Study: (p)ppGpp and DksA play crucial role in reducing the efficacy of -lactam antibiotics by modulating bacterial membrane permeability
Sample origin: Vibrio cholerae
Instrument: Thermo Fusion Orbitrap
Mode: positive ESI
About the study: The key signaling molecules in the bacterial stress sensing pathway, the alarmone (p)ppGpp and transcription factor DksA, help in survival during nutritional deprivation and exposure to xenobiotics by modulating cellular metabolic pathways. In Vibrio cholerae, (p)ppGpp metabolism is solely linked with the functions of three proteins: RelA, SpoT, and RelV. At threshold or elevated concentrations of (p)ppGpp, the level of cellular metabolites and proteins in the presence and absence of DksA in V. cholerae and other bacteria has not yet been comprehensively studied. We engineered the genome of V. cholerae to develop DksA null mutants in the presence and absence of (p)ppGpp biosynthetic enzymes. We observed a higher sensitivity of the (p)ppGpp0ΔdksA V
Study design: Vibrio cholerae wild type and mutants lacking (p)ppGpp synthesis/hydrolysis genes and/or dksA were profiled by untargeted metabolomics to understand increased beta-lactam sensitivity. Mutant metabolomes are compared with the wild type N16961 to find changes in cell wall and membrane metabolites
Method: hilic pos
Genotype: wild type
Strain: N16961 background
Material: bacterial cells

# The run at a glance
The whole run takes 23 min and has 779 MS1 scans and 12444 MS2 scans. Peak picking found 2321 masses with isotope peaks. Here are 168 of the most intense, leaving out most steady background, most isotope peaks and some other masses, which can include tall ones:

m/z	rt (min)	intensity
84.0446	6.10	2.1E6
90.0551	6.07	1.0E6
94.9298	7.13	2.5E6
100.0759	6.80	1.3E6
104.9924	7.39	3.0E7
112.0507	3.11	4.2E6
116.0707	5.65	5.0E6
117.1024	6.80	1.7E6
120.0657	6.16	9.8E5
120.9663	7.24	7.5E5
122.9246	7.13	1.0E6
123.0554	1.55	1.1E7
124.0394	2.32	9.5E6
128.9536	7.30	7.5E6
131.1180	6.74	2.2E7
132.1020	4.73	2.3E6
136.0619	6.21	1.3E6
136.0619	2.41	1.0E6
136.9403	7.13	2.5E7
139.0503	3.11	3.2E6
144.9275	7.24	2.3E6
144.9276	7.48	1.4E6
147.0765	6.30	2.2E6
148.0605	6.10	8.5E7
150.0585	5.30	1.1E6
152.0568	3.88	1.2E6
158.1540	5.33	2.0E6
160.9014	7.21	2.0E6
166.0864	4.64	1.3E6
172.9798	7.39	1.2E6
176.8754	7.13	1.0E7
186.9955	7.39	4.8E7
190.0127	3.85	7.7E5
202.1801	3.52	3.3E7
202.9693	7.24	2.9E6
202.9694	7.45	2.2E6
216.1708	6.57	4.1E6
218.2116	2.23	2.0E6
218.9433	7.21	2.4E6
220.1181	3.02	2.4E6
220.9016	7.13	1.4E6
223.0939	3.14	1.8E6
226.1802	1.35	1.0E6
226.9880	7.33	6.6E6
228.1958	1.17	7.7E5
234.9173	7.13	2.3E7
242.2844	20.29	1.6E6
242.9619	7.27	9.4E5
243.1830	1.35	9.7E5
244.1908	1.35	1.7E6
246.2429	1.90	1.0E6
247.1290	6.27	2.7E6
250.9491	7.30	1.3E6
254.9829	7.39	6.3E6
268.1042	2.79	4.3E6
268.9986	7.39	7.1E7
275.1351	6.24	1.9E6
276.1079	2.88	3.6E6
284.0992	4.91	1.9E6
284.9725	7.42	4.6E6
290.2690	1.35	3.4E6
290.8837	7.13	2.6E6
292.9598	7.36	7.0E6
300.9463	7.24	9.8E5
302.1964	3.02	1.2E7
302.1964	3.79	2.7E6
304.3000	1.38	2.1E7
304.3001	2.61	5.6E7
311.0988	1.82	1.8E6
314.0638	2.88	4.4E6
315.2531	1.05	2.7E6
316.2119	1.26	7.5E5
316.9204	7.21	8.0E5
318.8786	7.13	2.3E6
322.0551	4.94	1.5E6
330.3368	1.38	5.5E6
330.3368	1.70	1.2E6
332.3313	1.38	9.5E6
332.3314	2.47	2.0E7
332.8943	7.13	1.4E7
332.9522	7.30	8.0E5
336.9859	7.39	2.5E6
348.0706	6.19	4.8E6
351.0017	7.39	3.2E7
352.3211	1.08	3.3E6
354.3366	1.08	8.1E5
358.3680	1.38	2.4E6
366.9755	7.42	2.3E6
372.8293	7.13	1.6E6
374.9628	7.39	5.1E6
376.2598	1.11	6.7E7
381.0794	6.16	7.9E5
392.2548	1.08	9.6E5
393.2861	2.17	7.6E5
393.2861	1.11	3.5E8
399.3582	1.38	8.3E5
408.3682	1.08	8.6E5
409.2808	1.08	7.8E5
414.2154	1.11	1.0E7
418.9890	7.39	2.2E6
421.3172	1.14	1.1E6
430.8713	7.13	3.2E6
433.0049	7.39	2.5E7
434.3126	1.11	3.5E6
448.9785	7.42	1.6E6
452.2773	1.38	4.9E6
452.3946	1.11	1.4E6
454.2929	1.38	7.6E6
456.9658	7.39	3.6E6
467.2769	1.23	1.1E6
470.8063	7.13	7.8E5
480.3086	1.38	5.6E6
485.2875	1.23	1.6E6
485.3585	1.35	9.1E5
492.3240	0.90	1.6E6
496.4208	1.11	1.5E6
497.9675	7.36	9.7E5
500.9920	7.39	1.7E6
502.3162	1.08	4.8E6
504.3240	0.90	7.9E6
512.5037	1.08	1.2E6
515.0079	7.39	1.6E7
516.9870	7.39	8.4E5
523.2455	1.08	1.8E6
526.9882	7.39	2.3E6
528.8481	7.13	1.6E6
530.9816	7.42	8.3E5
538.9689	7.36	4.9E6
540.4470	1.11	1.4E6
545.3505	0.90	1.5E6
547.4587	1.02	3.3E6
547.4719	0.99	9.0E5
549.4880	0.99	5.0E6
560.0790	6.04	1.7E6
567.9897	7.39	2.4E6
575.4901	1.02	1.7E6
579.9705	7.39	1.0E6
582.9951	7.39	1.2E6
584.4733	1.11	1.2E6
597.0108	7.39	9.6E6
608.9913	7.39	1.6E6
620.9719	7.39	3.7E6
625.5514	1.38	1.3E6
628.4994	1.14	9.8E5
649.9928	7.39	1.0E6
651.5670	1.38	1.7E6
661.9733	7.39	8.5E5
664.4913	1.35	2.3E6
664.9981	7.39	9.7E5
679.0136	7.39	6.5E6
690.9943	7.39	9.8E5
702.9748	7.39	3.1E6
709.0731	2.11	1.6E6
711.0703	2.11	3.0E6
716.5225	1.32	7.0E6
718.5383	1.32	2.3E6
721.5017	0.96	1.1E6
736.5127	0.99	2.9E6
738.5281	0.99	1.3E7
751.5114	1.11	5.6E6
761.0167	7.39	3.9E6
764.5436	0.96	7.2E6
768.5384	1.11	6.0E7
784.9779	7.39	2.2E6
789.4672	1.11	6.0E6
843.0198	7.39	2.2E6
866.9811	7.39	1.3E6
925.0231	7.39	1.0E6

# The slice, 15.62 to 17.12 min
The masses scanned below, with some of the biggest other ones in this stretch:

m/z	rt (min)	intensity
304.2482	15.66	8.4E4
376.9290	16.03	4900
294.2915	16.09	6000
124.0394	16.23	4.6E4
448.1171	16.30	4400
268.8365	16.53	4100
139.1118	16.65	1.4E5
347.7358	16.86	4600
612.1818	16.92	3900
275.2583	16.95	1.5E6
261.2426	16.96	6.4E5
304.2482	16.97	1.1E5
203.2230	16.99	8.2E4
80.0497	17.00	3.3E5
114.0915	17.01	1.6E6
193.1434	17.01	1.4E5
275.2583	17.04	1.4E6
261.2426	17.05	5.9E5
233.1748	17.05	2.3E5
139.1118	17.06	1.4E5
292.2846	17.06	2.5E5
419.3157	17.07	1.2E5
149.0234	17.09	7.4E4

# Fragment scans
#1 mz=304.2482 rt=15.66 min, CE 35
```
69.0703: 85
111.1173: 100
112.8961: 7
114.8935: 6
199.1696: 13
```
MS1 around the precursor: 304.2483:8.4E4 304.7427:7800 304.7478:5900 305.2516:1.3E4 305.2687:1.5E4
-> 2,2,4-Trimethyl-1,3-pentadienol diisobutyrate, CC(C)C(=O)OCC(C)(C)C(OC(=O)C(C)C)C(C)C; C16H30O4, [M+NH4]+. No standard was run. Likely class: Carboxylic acids and derivatives.
Annotated peaks: 199.1696 C12H23O2+ (loss of C4H11NO2); 111.1173 C8H15+ (loss of C8H19NO4); 69.0703 C5H9+
Ranked candidates for C16H30O4 [M+NH4]+: 2,2,4-Trimethyl-1,3-pentadienol diisobutyrate, CC(C)C(=O)OCC(C)(C)C(OC(=O)C(C)C)C(C)C, p=90%; something else, p=10%

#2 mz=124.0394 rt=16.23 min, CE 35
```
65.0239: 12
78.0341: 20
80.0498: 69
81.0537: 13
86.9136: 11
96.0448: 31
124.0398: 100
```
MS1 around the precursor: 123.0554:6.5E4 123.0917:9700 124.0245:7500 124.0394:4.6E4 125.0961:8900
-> Ion formula C6H6NO2+; adduct and structure open.
Annotated peaks: 124.0398 precursor; 96.0448 C5H6NO+ (loss of CO); 80.0498 C5H6N+ (loss of CO2); 78.0341 C5H4N+ (loss of CH2O2)

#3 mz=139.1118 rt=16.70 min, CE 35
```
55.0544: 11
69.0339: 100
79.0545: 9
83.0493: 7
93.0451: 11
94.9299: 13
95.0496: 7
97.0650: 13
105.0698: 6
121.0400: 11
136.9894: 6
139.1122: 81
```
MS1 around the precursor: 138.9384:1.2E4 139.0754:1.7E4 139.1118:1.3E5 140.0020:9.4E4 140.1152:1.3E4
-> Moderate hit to Isophorone, CC1=CC(=O)CC(C)(C)C1; C9H14O as [M+H]+. The formula is firmer than the structure. Belongs to Organic oxygen compounds > Organooxygen compounds.
Annotated peaks: 139.1122 precursor; 105.0698 C8H9+; 97.0650 C6H9O+ (loss of C3H6); 83.0493 C5H7O+ (loss of C4H8); 79.0545 C6H7+ (loss of C3H8O); 69.0339 C4H5O+ (loss of C5H10); 55.0544 C4H7+ (loss of C5H8O)

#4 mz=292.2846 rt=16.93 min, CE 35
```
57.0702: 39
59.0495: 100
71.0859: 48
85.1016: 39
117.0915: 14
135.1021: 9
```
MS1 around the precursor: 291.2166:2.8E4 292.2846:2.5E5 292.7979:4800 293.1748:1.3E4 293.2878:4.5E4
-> C16H38NO3+; most likely C16H34O3 as [M+NH4]+. No structure assigned.
Annotated peaks: 135.1021 C6H15O3+ (loss of C10H23N); 117.0915 C6H13O2+; 85.1016 C6H13+; 71.0859 C5H11+; 59.0495 C3H7O+; 57.0702 C4H9+

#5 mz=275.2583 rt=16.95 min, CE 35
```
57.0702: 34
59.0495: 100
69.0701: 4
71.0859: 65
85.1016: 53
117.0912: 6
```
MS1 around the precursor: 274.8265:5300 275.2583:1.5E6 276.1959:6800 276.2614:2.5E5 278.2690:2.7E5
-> C16H35O3+; most likely C16H34O3 as [M+H]+. No structure assigned.
Annotated peaks: 117.0912 C6H13O2+ (loss of C10H22O); 85.1016 C6H13+ (loss of C10H22O3); 71.0859 C5H11+; 69.0701 C5H9+; 59.0495 C3H7O+; 57.0702 C4H9+
Ranked candidates for C16H34O3 [M+H]+: 1-(1-decoxypropan-2-yloxy)propan-2-ol, CCCCCCCCCCOCC(C)OCC(C)O, p=11%; CC(C)CCCC(C)CCOCC(C)OCC(C)O (in silico), p=8%; something else, p=81%

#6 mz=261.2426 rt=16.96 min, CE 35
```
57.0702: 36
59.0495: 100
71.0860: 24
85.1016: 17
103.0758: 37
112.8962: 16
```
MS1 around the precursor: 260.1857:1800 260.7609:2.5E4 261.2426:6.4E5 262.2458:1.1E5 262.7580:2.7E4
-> C15H33O3+; most likely C15H32O3 as [M+H]+. No structure assigned. Likely class: Organooxygen compounds.
Annotated peaks: 103.0758 C5H11O2+ (loss of C10H22O); 85.1016 C6H13+ (loss of C9H20O3); 71.0860 C5H11+ (loss of C10H22O3); 59.0495 C3H7O+; 57.0702 C4H9+
Ranked candidates for C15H32O3 [M+H]+: 1-[2-(2-methoxyethoxy)ethoxy]decane, CCCCCCCCCCOCCOCCOC, p=45%; something else, p=55%

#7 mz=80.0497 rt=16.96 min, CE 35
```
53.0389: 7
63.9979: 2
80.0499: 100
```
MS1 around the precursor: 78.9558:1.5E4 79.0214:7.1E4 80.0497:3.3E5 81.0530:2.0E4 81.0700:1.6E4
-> Ion formula C5H6N+; adduct and structure open. May be an in-source fragment.
Annotated peaks: 80.0499 precursor; 53.0389 C4H5+ (loss of HCN)

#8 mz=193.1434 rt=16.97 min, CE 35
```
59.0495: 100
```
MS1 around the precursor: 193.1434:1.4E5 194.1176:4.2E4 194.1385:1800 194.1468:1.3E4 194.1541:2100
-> Ion formula C9H21O4+; adduct and structure open.
Annotated peaks: 59.0495 C3H7O+ (loss of C6H14O3)

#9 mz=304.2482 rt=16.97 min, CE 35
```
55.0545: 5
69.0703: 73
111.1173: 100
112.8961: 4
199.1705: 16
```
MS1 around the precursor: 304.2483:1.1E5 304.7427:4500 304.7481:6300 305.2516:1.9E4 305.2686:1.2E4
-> 2,2,4-Trimethyl-1,3-pentadienol diisobutyrate, CC(C)C(=O)OCC(C)(C)C(OC(=O)C(C)C)C(C)C; C16H30O4, [M+NH4]+. No standard was run. Likely class: Carboxylic acids and derivatives.
Annotated peaks: 199.1705 C12H23O2+ (loss of C4H11NO2); 111.1173 C8H15+ (loss of C8H19NO4); 69.0703 C5H9+; 55.0545 C4H7+
Ranked candidates for C16H30O4 [M+NH4]+: 2,2,4-Trimethyl-1,3-pentadienol diisobutyrate, CC(C)C(=O)OCC(C)(C)C(OC(=O)C(C)C)C(C)C, p=91%; something else, p=9%

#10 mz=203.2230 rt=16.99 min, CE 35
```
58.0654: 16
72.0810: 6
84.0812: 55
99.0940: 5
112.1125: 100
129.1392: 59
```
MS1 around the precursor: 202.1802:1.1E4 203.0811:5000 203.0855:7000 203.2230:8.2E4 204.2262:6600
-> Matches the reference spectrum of Spermine. Formula C10H26N4, ion [M+H]+, structure C(CCN)NCCCCNCCCN.
Annotated peaks: 129.1392 C7H17N2+ (piece *CCCCNCCCN); 84.0812 C5H10N+; 72.0810 C4H10N+ (loss of C6H17N3); 58.0654 C3H8N+ (loss of C7H19N3)

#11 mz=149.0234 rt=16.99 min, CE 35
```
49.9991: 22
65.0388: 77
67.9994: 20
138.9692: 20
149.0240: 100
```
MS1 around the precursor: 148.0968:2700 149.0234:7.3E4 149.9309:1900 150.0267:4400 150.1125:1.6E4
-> Ion formula C8H5O3+; adduct and structure open. May be an in-source fragment.
Annotated peaks: 149.0240 precursor; 65.0388 C5H5+ (loss of C3O3)

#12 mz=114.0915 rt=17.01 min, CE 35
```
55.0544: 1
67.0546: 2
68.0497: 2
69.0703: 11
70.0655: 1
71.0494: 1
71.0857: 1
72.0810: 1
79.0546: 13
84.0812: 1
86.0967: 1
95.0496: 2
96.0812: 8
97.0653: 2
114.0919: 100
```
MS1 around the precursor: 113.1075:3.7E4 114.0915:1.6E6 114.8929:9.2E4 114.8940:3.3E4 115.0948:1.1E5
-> Ion formula C6H12NO+; adduct and structure open.
Annotated peaks: 114.0919 precursor; 97.0653 C6H9O+ (loss of NH3); 96.0812 C6H10N+ (loss of H2O); 86.0967 C5H12N+ (loss of CO); 84.0812 C5H10N+ (loss of CH2O); 79.0546 C6H7+ (loss of H2O + NH3); 72.0810 C4H10N+ (loss of C2H2O); 71.0857 C5H11+ (loss of HNCO); 71.0494 C4H7O+ (loss of C2H5N); 70.0655 C4H8N+ (loss of C2H4O); 69.0703 C5H9+ (loss of CH3NO); 68.0497 C4H6N+ (loss of C2H6O); 67.0546 C5H7+ (loss of CH5NO); 55.0544 C4H7+ (loss of C2H5NO)

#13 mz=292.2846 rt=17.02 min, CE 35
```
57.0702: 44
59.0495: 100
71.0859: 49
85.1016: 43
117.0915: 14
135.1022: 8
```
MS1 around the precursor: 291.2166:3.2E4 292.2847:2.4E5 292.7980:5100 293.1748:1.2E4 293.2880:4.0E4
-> C16H38NO3+; most likely C16H34O3 as [M+NH4]+. No structure assigned.
Annotated peaks: 135.1022 C6H15O3+ (loss of C10H23N); 117.0915 C6H13O2+; 85.1016 C6H13+; 71.0859 C5H11+; 59.0495 C3H7O+; 57.0702 C4H9+

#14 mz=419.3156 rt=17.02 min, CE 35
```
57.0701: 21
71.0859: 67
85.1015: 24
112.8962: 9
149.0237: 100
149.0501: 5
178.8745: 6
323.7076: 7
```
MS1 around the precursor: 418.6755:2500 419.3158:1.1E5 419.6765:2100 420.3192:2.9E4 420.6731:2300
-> Formula only (level 4): ion C26H43O4+; adduct uncertain.
Annotated peaks: 149.0237 C8H5O3+; 85.1015 C6H13+; 71.0859 C5H11+; 57.0701 C4H9+

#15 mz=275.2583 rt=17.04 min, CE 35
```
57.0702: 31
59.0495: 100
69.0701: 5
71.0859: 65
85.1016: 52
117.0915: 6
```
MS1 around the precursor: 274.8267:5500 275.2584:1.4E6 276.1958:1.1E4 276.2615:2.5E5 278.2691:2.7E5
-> C16H35O3+; most likely C16H34O3 as [M+H]+. No structure assigned.
Annotated peaks: 117.0915 C6H13O2+ (loss of C10H22O); 85.1016 C6H13+ (loss of C10H22O3); 71.0859 C5H11+; 69.0701 C5H9+; 59.0495 C3H7O+; 57.0702 C4H9+
Ranked candidates for C16H34O3 [M+H]+: 1-(1-decoxypropan-2-yloxy)propan-2-ol, CCCCCCCCCCOCC(C)OCC(C)O, p=11%; CC(C)CCCC(C)CCOCC(C)OCC(C)O (in silico), p=8%; something else, p=81%

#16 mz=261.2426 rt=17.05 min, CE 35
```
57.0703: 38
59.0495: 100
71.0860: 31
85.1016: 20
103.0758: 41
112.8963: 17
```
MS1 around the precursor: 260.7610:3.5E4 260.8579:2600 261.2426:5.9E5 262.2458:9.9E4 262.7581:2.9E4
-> C15H33O3+; most likely C15H32O3 as [M+H]+. No structure assigned. Likely class: Organooxygen compounds.
Annotated peaks: 103.0758 C5H11O2+ (loss of C10H22O); 85.1016 C6H13+ (loss of C9H20O3); 71.0860 C5H11+ (loss of C10H22O3); 59.0495 C3H7O+; 57.0703 C4H9+
Ranked candidates for C15H32O3 [M+H]+: 1-[2-(2-methoxyethoxy)ethoxy]decane, CCCCCCCCCCOCCOCCOC, p=45%; something else, p=55%

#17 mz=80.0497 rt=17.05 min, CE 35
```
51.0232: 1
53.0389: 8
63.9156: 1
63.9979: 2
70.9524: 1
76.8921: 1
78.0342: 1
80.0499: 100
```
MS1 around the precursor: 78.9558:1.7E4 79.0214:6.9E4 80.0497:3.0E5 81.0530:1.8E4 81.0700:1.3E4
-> Ion formula C5H6N+; adduct and structure open. May be an in-source fragment.
Annotated peaks: 80.0499 precursor; 53.0389 C4H5+ (loss of HCN); 51.0232 C4H3+ (loss of CH3N)

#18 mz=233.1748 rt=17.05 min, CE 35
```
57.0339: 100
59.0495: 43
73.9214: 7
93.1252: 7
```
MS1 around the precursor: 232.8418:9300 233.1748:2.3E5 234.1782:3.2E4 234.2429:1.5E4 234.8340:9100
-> Ion formula C12H25O4+; adduct and structure open.
Annotated peaks: 59.0495 C3H7O+ (loss of C9H18O3); 57.0339 C3H5O+ (loss of C9H20O3)

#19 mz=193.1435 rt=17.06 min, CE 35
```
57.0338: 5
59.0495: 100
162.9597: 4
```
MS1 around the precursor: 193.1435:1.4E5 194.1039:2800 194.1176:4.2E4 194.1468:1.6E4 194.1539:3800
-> Ion formula C9H21O4+; adduct and structure open.
Annotated peaks: 59.0495 C3H7O+ (loss of C6H14O3); 57.0338 C3H5O+

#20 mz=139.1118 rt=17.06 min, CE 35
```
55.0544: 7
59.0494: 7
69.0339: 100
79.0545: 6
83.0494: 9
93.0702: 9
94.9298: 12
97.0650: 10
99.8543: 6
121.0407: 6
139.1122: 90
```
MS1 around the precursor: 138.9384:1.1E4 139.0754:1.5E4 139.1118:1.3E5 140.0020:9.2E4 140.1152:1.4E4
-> C9H14O, [M+H]+: Isophorone or an isomer (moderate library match). CC1=CC(=O)CC(C)(C)C1. Class: Organic oxygen compounds > Organooxygen compounds.
Annotated peaks: 139.1122 precursor; 97.0650 C6H9O+ (loss of C3H6); 93.0702 C7H9+ (loss of C2H6O); 83.0494 C5H7O+ (loss of C4H8); 79.0545 C6H7+ (loss of C3H8O); 69.0339 C4H5O+ (loss of C5H10); 55.0544 C4H7+ (loss of C5H8O)

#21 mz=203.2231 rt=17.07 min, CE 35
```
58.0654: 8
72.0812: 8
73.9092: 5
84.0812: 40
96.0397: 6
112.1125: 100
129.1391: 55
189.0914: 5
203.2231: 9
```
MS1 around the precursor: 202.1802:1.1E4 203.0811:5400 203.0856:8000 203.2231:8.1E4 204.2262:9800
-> [M+H]+ of Spermine (C10H26N4); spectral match. NCCCNCCCCNCCCN.
Annotated peaks: 203.2231 precursor; 129.1391 C7H17N2+ (piece *CCCCNCCCN); 84.0812 C5H10N+; 72.0812 C4H10N+ (loss of C6H17N3); 58.0654 C3H8N+ (loss of C7H19N3)

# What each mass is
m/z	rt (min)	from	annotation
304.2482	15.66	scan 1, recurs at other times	2,2,4-Trimethyl-1,3-pentadienol diisobutyrate, C16H30O4 [M+NH4]+, usually a lab contaminant (perhaps background, or a peak's tail)
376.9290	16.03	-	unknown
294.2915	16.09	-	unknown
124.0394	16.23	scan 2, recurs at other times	C6H6NO2+ (perhaps background, or a peak's tail)
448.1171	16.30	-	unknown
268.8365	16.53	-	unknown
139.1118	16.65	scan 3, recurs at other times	tentatively Isophorone or an isomer, C9H14O [M+H]+ (perhaps background, or a peak's tail)
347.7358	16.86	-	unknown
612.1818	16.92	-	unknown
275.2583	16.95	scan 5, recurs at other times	probably C16H34O3 [M+H]+ (perhaps background, or a peak's tail)
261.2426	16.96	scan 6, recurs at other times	probably C15H32O3 [M+H]+ (perhaps background, or a peak's tail)
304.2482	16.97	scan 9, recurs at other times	2,2,4-Trimethyl-1,3-pentadienol diisobutyrate, C16H30O4 [M+NH4]+, usually a lab contaminant (perhaps background, or a peak's tail)
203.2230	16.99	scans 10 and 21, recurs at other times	putatively Spermine, C10H26N4 [M+H]+ (perhaps background, or a peak's tail)
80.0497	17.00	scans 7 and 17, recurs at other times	C5H6N+ (perhaps background, or a peak's tail)
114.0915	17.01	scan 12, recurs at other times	C6H12NO+ (perhaps background, or a peak's tail)
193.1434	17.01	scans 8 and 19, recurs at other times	C9H21O4+ (perhaps background, or a peak's tail)
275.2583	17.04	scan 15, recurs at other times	probably C16H34O3 [M+H]+ (perhaps background, or a peak's tail)
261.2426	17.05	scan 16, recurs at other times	probably C15H32O3 [M+H]+ (perhaps background, or a peak's tail)
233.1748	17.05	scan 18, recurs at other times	C12H25O4+ (perhaps background, or a peak's tail)
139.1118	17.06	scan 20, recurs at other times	tentatively Isophorone or an isomer, C9H14O [M+H]+ (perhaps background, or a peak's tail)
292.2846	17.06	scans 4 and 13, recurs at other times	probably C16H34O3 [M+NH4]+ (perhaps background, or a peak's tail)
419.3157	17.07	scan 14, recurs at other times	C26H43O4+ (perhaps background, or a peak's tail)
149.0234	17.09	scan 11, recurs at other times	C8H5O3+ (perhaps background, or a peak's tail)